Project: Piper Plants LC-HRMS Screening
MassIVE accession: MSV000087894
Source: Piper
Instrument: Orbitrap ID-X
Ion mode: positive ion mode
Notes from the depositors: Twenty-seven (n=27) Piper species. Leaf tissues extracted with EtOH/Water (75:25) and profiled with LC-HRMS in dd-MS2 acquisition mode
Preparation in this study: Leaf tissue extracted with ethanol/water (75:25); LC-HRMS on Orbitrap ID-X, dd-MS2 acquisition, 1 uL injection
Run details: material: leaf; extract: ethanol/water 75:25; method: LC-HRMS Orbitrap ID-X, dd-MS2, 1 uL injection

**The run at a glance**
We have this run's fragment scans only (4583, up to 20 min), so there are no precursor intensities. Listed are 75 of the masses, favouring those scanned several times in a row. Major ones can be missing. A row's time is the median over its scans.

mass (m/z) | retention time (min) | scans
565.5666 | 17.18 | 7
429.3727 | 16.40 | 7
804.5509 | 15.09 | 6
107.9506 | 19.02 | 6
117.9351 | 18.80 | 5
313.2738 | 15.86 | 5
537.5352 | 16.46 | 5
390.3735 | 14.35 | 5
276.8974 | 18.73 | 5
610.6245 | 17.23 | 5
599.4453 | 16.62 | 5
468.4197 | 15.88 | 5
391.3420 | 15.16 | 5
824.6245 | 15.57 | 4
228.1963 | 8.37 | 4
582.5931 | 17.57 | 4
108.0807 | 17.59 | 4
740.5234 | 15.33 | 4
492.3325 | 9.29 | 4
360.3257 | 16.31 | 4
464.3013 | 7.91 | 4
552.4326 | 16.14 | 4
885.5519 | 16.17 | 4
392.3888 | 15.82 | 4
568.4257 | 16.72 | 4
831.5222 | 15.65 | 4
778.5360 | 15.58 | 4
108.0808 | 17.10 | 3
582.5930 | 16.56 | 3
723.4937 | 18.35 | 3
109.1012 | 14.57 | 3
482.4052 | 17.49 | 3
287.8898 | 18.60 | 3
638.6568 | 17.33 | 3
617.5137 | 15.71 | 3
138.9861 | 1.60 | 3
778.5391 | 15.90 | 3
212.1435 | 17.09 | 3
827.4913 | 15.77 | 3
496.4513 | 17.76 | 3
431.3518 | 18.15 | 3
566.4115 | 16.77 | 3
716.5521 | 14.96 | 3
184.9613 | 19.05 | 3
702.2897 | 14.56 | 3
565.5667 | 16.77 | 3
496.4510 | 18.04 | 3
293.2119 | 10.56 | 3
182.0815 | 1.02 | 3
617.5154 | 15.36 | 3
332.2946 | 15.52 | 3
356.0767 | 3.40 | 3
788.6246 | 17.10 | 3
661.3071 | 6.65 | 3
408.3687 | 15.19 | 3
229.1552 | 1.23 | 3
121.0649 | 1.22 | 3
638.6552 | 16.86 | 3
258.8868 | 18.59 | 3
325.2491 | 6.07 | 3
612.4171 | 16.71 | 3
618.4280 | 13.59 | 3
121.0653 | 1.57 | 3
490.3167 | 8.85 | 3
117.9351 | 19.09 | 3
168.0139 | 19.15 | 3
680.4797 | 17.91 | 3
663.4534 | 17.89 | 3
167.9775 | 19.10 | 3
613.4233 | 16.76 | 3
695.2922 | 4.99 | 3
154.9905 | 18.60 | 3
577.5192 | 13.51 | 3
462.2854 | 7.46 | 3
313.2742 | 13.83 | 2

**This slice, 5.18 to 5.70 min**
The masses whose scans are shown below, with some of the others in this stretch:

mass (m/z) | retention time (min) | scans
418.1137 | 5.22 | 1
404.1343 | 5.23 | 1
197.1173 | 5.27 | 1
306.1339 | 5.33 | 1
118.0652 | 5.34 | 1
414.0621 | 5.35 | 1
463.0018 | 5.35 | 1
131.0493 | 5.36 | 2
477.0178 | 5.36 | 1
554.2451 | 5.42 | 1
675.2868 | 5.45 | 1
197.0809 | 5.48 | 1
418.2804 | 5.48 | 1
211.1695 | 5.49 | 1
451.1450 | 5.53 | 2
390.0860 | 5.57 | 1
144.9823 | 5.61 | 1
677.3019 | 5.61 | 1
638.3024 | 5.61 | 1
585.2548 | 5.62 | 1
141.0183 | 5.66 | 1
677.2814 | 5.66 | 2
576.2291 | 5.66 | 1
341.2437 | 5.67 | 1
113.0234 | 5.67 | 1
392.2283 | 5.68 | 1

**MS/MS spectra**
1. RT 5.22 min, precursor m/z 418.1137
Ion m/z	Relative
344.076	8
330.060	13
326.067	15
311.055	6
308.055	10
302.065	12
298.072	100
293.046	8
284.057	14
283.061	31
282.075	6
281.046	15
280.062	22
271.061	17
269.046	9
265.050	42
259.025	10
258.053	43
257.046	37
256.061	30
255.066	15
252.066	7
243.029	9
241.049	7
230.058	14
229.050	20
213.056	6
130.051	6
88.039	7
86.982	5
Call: Ion formula probably C20H20NO9+.
Fragment ions: 88.039 C3H6NO2+ | 229.050 C13H9O4+ | 230.058 C13H10O4+• | 241.049 C14H9O4+ | 243.029 C13H7O5+ | 252.066 C15H10NO3+ | 255.066 C15H11O4+ | 256.061 C14H10NO4+ | 258.053 C14H10O5+• | 265.050 C16H9O4+ | 282.075 C16H12NO4+ | 298.072 C16H12NO5+ | 302.065 C15H12NO6+ | 308.055 C17H10NO5+ | 311.055 C17H11O6+ | 326.067 C17H12NO6+ (loss of C3H8O3) | 330.060 C16H12NO7+ (loss of C4H8O2) | 344.076 C17H14NO7+ (loss of C3H6O2)

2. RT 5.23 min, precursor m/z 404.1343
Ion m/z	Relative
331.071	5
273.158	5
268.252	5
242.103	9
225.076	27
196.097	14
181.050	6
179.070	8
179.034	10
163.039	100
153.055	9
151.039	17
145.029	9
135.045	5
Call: Ion formula probably C20H22NO8+.
Fragment ions: 135.045 C8H7O2+ | 145.029 C9H5O2+ | 151.039 C8H7O3+ | 153.055 C8H9O3+ | 163.039 C9H7O3+ | 179.034 C9H7O4+ | 179.070 C10H11O3+ | 181.050 C9H9O4+ | 196.097 C10H14NO3+ | 225.076 C11H13O5+

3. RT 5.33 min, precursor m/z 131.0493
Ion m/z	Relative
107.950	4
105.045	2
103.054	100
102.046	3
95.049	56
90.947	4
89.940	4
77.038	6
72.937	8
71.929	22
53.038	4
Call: Ion formula C9H7O+; adduct and structure open.
Fragment ions: 77.038 C6H5+ (loss of C3H2O) | 103.054 C8H7+ (loss of CO)

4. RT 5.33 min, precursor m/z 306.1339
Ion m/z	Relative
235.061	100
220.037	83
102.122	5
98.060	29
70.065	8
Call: Tentatively COc1c(C=CC(=O)N2CCCC2)cc2c(c1OC)OCO2 or a related isomer (C16H19NO5, [M+H]+).
Fragment ions: 70.065 C4H8N+ | 98.060 C5H8NO+ | 220.037 C11H8O5+• | 235.061 C12H11O5+ (loss of C4H9N)
Structure candidates for C16H19NO5 [M+H]+, most likely first: COc1c(C=CC(=O)N2CCCC2)cc2c(c1OC)OCO2: 23% | COc1cc(C=CC(=O)N2CCCC2)c(OC)c2c1OCO2: 23% | other: 54%

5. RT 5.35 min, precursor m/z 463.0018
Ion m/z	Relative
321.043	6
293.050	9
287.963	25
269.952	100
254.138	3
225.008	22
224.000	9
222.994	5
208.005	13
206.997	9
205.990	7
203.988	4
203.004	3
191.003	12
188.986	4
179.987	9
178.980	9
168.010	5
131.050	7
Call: Candidate ion formulas, none certain: C11H14N4NaO11P2+, score 0.11.

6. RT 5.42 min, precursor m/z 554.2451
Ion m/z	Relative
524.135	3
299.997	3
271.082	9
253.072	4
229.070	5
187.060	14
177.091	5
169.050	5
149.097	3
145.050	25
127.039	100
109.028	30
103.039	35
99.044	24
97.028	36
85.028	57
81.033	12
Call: Likely formula C23H36O14 ([M+NH4]+, ion C23H40NO14+).
Fragment ions: 81.033 C5H5O+ | 85.028 C4H5O2+ | 97.028 C5H5O2+ | 99.044 C5H7O2+ | 103.039 C4H7O3+ | 109.028 C6H5O2+ | 127.039 C6H7O3+ | 145.050 C6H9O4+ | 169.050 C8H9O4+ | 177.091 C11H13O2+ | 187.060 C8H11O5+ | 229.070 C10H13O6+ | 271.082 C12H15O7+

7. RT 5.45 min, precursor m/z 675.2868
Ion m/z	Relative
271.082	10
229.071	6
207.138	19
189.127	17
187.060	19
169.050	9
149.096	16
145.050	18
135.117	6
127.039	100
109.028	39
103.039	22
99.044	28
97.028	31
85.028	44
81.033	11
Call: Ion formula C31H47O16+; adduct and structure open.
Fragment ions: 81.033 C5H5O+ | 85.028 C4H5O2+ | 97.028 C5H5O2+ | 99.044 C5H7O2+ | 103.039 C4H7O3+ | 109.028 C6H5O2+ | 127.039 C6H7O3+ | 135.117 C10H15+ | 145.050 C6H9O4+ | 149.096 C10H13O+ | 169.050 C8H9O4+ | 187.060 C8H11O5+ | 189.127 C13H17O+ | 207.138 C13H19O2+

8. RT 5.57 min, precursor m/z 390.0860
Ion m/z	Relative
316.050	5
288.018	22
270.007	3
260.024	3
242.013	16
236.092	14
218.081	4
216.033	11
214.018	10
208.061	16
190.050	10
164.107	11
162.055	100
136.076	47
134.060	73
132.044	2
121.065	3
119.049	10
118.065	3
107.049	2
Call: Low-mass fragments fit 164.107 C10H14NO+, 136.076 C8H10NO+.

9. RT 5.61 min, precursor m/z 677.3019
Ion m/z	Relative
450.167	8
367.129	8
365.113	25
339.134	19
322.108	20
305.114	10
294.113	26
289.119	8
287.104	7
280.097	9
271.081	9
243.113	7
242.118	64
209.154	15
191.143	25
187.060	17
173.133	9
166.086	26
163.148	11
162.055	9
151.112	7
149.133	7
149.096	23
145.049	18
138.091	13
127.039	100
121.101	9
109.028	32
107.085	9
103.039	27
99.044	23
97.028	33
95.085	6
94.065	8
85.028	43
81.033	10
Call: Likely formula C31H48O16 ([M+H]+, ion C31H49O16+).
Fragment ions: 81.033 C5H5O+ | 85.028 C4H5O2+ | 95.085 C7H11+ | 97.028 C5H5O2+ | 99.044 C5H7O2+ | 103.039 C4H7O3+ | 107.085 C8H11+ | 109.028 C6H5O2+ | 121.101 C9H13+ | 127.039 C6H7O3+ | 145.049 C6H9O4+ | 149.096 C10H13O+ | 149.133 C11H17+ | 151.112 C10H15O+ | 163.148 C12H19+ | 173.133 C13H17+ | 187.060 C8H11O5+ | 191.143 C13H19O+ | 209.154 C13H21O2+ | 271.081 C12H15O7+

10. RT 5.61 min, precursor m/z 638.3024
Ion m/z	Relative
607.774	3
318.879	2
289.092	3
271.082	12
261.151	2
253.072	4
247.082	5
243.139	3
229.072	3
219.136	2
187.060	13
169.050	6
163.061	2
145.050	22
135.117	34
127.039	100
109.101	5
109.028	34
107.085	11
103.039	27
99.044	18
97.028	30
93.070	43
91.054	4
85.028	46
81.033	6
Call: Likely formula C28H44O15 ([M+NH4]+, ion C28H48NO15+).
Fragment ions: 81.033 C5H5O+ | 85.028 C4H5O2+ | 93.070 C7H9+ | 97.028 C5H5O2+ | 99.044 C5H7O2+ | 103.039 C4H7O3+ | 107.085 C8H11+ | 109.028 C6H5O2+ | 109.101 C8H13+ | 127.039 C6H7O3+ | 135.117 C10H15+ | 145.050 C6H9O4+ | 169.050 C8H9O4+ | 187.060 C8H11O5+ | 247.082 C10H15O7+ | 271.082 C12H15O7+

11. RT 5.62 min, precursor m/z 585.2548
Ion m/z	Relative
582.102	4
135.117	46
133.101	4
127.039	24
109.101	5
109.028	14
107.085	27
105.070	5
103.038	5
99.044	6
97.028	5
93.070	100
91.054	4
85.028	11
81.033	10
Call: Appears at about the same time as scan 10, and together they fit one molecule, C28H44O15, as [M+NH4]+ there and [M+H-2H2O]+ here. Going by this scan only: Candidate ion formulas, none certain: C28H41O13+, score 0.88. Under C28H41O13+: assigned product ions: 135.117 C10H15+, 133.101 C10H13+, 127.039 C6H7O3+, 109.101 C8H13+, 109.028 C6H5O2+, 107.085 C8H11+, 105.070 C8H9+, 103.038 C4H7O3+, 99.044 C5H7O2+, 97.028 C5H5O2+, 93.070 C7H9+, 91.054 C7H7+, 85.028 C4H5O2+, 81.033 C5H5O+.

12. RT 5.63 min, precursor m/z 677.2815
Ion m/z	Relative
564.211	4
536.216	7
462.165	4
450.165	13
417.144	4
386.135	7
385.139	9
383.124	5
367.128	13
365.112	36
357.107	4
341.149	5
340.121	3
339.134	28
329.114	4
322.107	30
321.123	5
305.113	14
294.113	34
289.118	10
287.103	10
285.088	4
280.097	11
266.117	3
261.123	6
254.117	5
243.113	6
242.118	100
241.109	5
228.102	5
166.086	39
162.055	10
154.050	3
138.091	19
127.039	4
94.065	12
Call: Ion formula probably C35H41N4O10+. This ion alone may not settle the call.
Fragment ions: 94.065 C6H8N+ | 127.039 C6H7O3+ | 138.091 C8H12NO+ | 162.055 C9H8NO2+ | 166.086 C9H12NO2+ | 228.102 C14H14NO2+ | 241.109 C13H13N4O+ | 242.118 C15H16NO2+ | 243.113 C14H15N2O2+ | 254.117 C16H16NO2+ | 261.123 C14H17N2O3+ | 280.097 C17H14NO3+ | 287.103 C15H15N2O4+ | 289.118 C15H17N2O4+ | 294.113 C18H16NO3+ | 305.113 C15H17N2O5+ | 321.123 C19H17N2O3+ | 322.107 C19H16NO4+ | 339.134 C19H19N2O4+ | 341.149 C19H21N2O4+ | 357.107 C18H17N2O6+ | 365.112 C20H17N2O5+ | 367.128 C20H19N2O5+ | 383.124 C20H19N2O6+ | 385.139 C20H21N2O6+ | 386.135 C19H20N3O6+ | 417.144 C24H21N2O5+ | 450.165 C24H24N3O6+ | 536.216 C32H30N3O5+ | 564.211 C33H30N3O6+

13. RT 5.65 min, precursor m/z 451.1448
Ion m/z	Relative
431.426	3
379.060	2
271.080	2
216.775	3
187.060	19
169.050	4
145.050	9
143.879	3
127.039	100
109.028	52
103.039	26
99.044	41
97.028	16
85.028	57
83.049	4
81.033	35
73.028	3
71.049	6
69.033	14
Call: Ion formula C18H27O13+; adduct and structure open.
Fragment ions: 69.033 C4H5O+ | 71.049 C4H7O+ | 81.033 C5H5O+ | 83.049 C5H7O+ | 85.028 C4H5O2+ | 97.028 C5H5O2+ | 99.044 C5H7O2+ | 103.039 C4H7O3+ | 109.028 C6H5O2+ | 127.039 C6H7O3+ | 145.050 C6H9O4+ | 187.060 C8H11O5+

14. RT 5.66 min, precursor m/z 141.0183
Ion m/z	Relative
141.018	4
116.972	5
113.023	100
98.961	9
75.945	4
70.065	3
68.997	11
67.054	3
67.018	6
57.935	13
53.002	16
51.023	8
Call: Likely formula C6H4O4 ([M+H]+, ion C6H5O4+).
Fragment ions: 51.023 C4H3+ (loss of C2H2O4) | 53.002 C3HO+ (loss of C3H4O3) | 67.018 C4H3O+ (loss of C2H2O3) | 68.997 C3HO2+ (loss of C3H4O2) | 113.023 C5H5O3+ (loss of CO) | 141.018 C6H5O4+ (precursor)
Structure candidates for C6H4O4 [M+H]+, most likely first: 3,5-dihydroxycyclohexa-3,5-diene-1,2-dione, O=C1C=C(O)C=C(O)C1=O: 24% | 4-hydroxy-2-oxopyran-3-carbaldehyde, O=Cc1c(O)ccoc1=O: 14% | 3-hydroxy-4-oxopyran-2-carbaldehyde, O=Cc1occc(=O)c1O: 4% | other: 58%

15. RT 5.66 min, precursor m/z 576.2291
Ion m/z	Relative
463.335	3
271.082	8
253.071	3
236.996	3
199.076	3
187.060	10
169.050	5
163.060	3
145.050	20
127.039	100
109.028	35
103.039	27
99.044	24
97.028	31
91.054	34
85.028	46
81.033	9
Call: Likely formula C25H34O14 ([M+NH4]+, ion C25H38NO14+). Likely class: Saccharolipids.
Fragment ions: 81.033 C5H5O+ | 85.028 C4H5O2+ | 91.054 C7H7+ | 97.028 C5H5O2+ | 99.044 C5H7O2+ | 103.039 C4H7O3+ | 109.028 C6H5O2+ | 127.039 C6H7O3+ | 145.050 C6H9O4+ | 169.050 C8H9O4+ | 187.060 C8H11O5+

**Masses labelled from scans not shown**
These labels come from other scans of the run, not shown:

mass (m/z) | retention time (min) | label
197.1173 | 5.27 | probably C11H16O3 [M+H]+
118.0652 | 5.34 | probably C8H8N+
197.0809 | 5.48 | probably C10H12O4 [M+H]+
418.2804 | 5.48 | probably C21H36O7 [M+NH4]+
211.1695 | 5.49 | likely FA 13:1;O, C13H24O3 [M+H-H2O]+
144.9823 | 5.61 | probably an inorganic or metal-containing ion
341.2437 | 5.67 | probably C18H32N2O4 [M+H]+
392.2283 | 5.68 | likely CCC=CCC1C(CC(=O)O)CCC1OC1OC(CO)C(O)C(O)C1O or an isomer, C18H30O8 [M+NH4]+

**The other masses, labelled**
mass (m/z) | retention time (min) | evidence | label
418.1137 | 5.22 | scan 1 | tentatively C20H20NO9+
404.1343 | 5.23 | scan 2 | tentatively C20H22NO8+
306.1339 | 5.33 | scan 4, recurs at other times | tentatively COc1c(C=CC(=O)N2CCCC2)cc2c(c1OC)OCO2 or an isomer, C16H19NO5 [M+H]+ (perhaps background, or a peak's tail)
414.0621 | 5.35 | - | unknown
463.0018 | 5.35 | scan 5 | unknown
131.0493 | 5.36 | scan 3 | C9H7O+
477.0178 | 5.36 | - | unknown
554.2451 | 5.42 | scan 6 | probably C23H36O14 [M+NH4]+
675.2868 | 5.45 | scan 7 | C31H47O16+
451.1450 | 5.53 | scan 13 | C18H27O13+
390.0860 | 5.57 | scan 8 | unknown
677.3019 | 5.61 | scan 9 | probably C31H48O16 [M+H]+
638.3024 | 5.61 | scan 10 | probably C28H44O15 [M+NH4]+
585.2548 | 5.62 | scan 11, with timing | probably [M+H-2H2O]+ of the molecule that gives 638.3024 (C28H44O15)
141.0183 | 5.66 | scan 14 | probably C6H4O4 [M+H]+
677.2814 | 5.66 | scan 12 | tentatively C35H41N4O10+
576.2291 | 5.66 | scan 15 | probably C25H34O14 [M+NH4]+
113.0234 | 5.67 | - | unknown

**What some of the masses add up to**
- At 5.61 min, 2 masses probably come from one molecule, C28H44O15: 638.3024 [M+NH4]+ and 585.2548 [M+H-2H2O]+.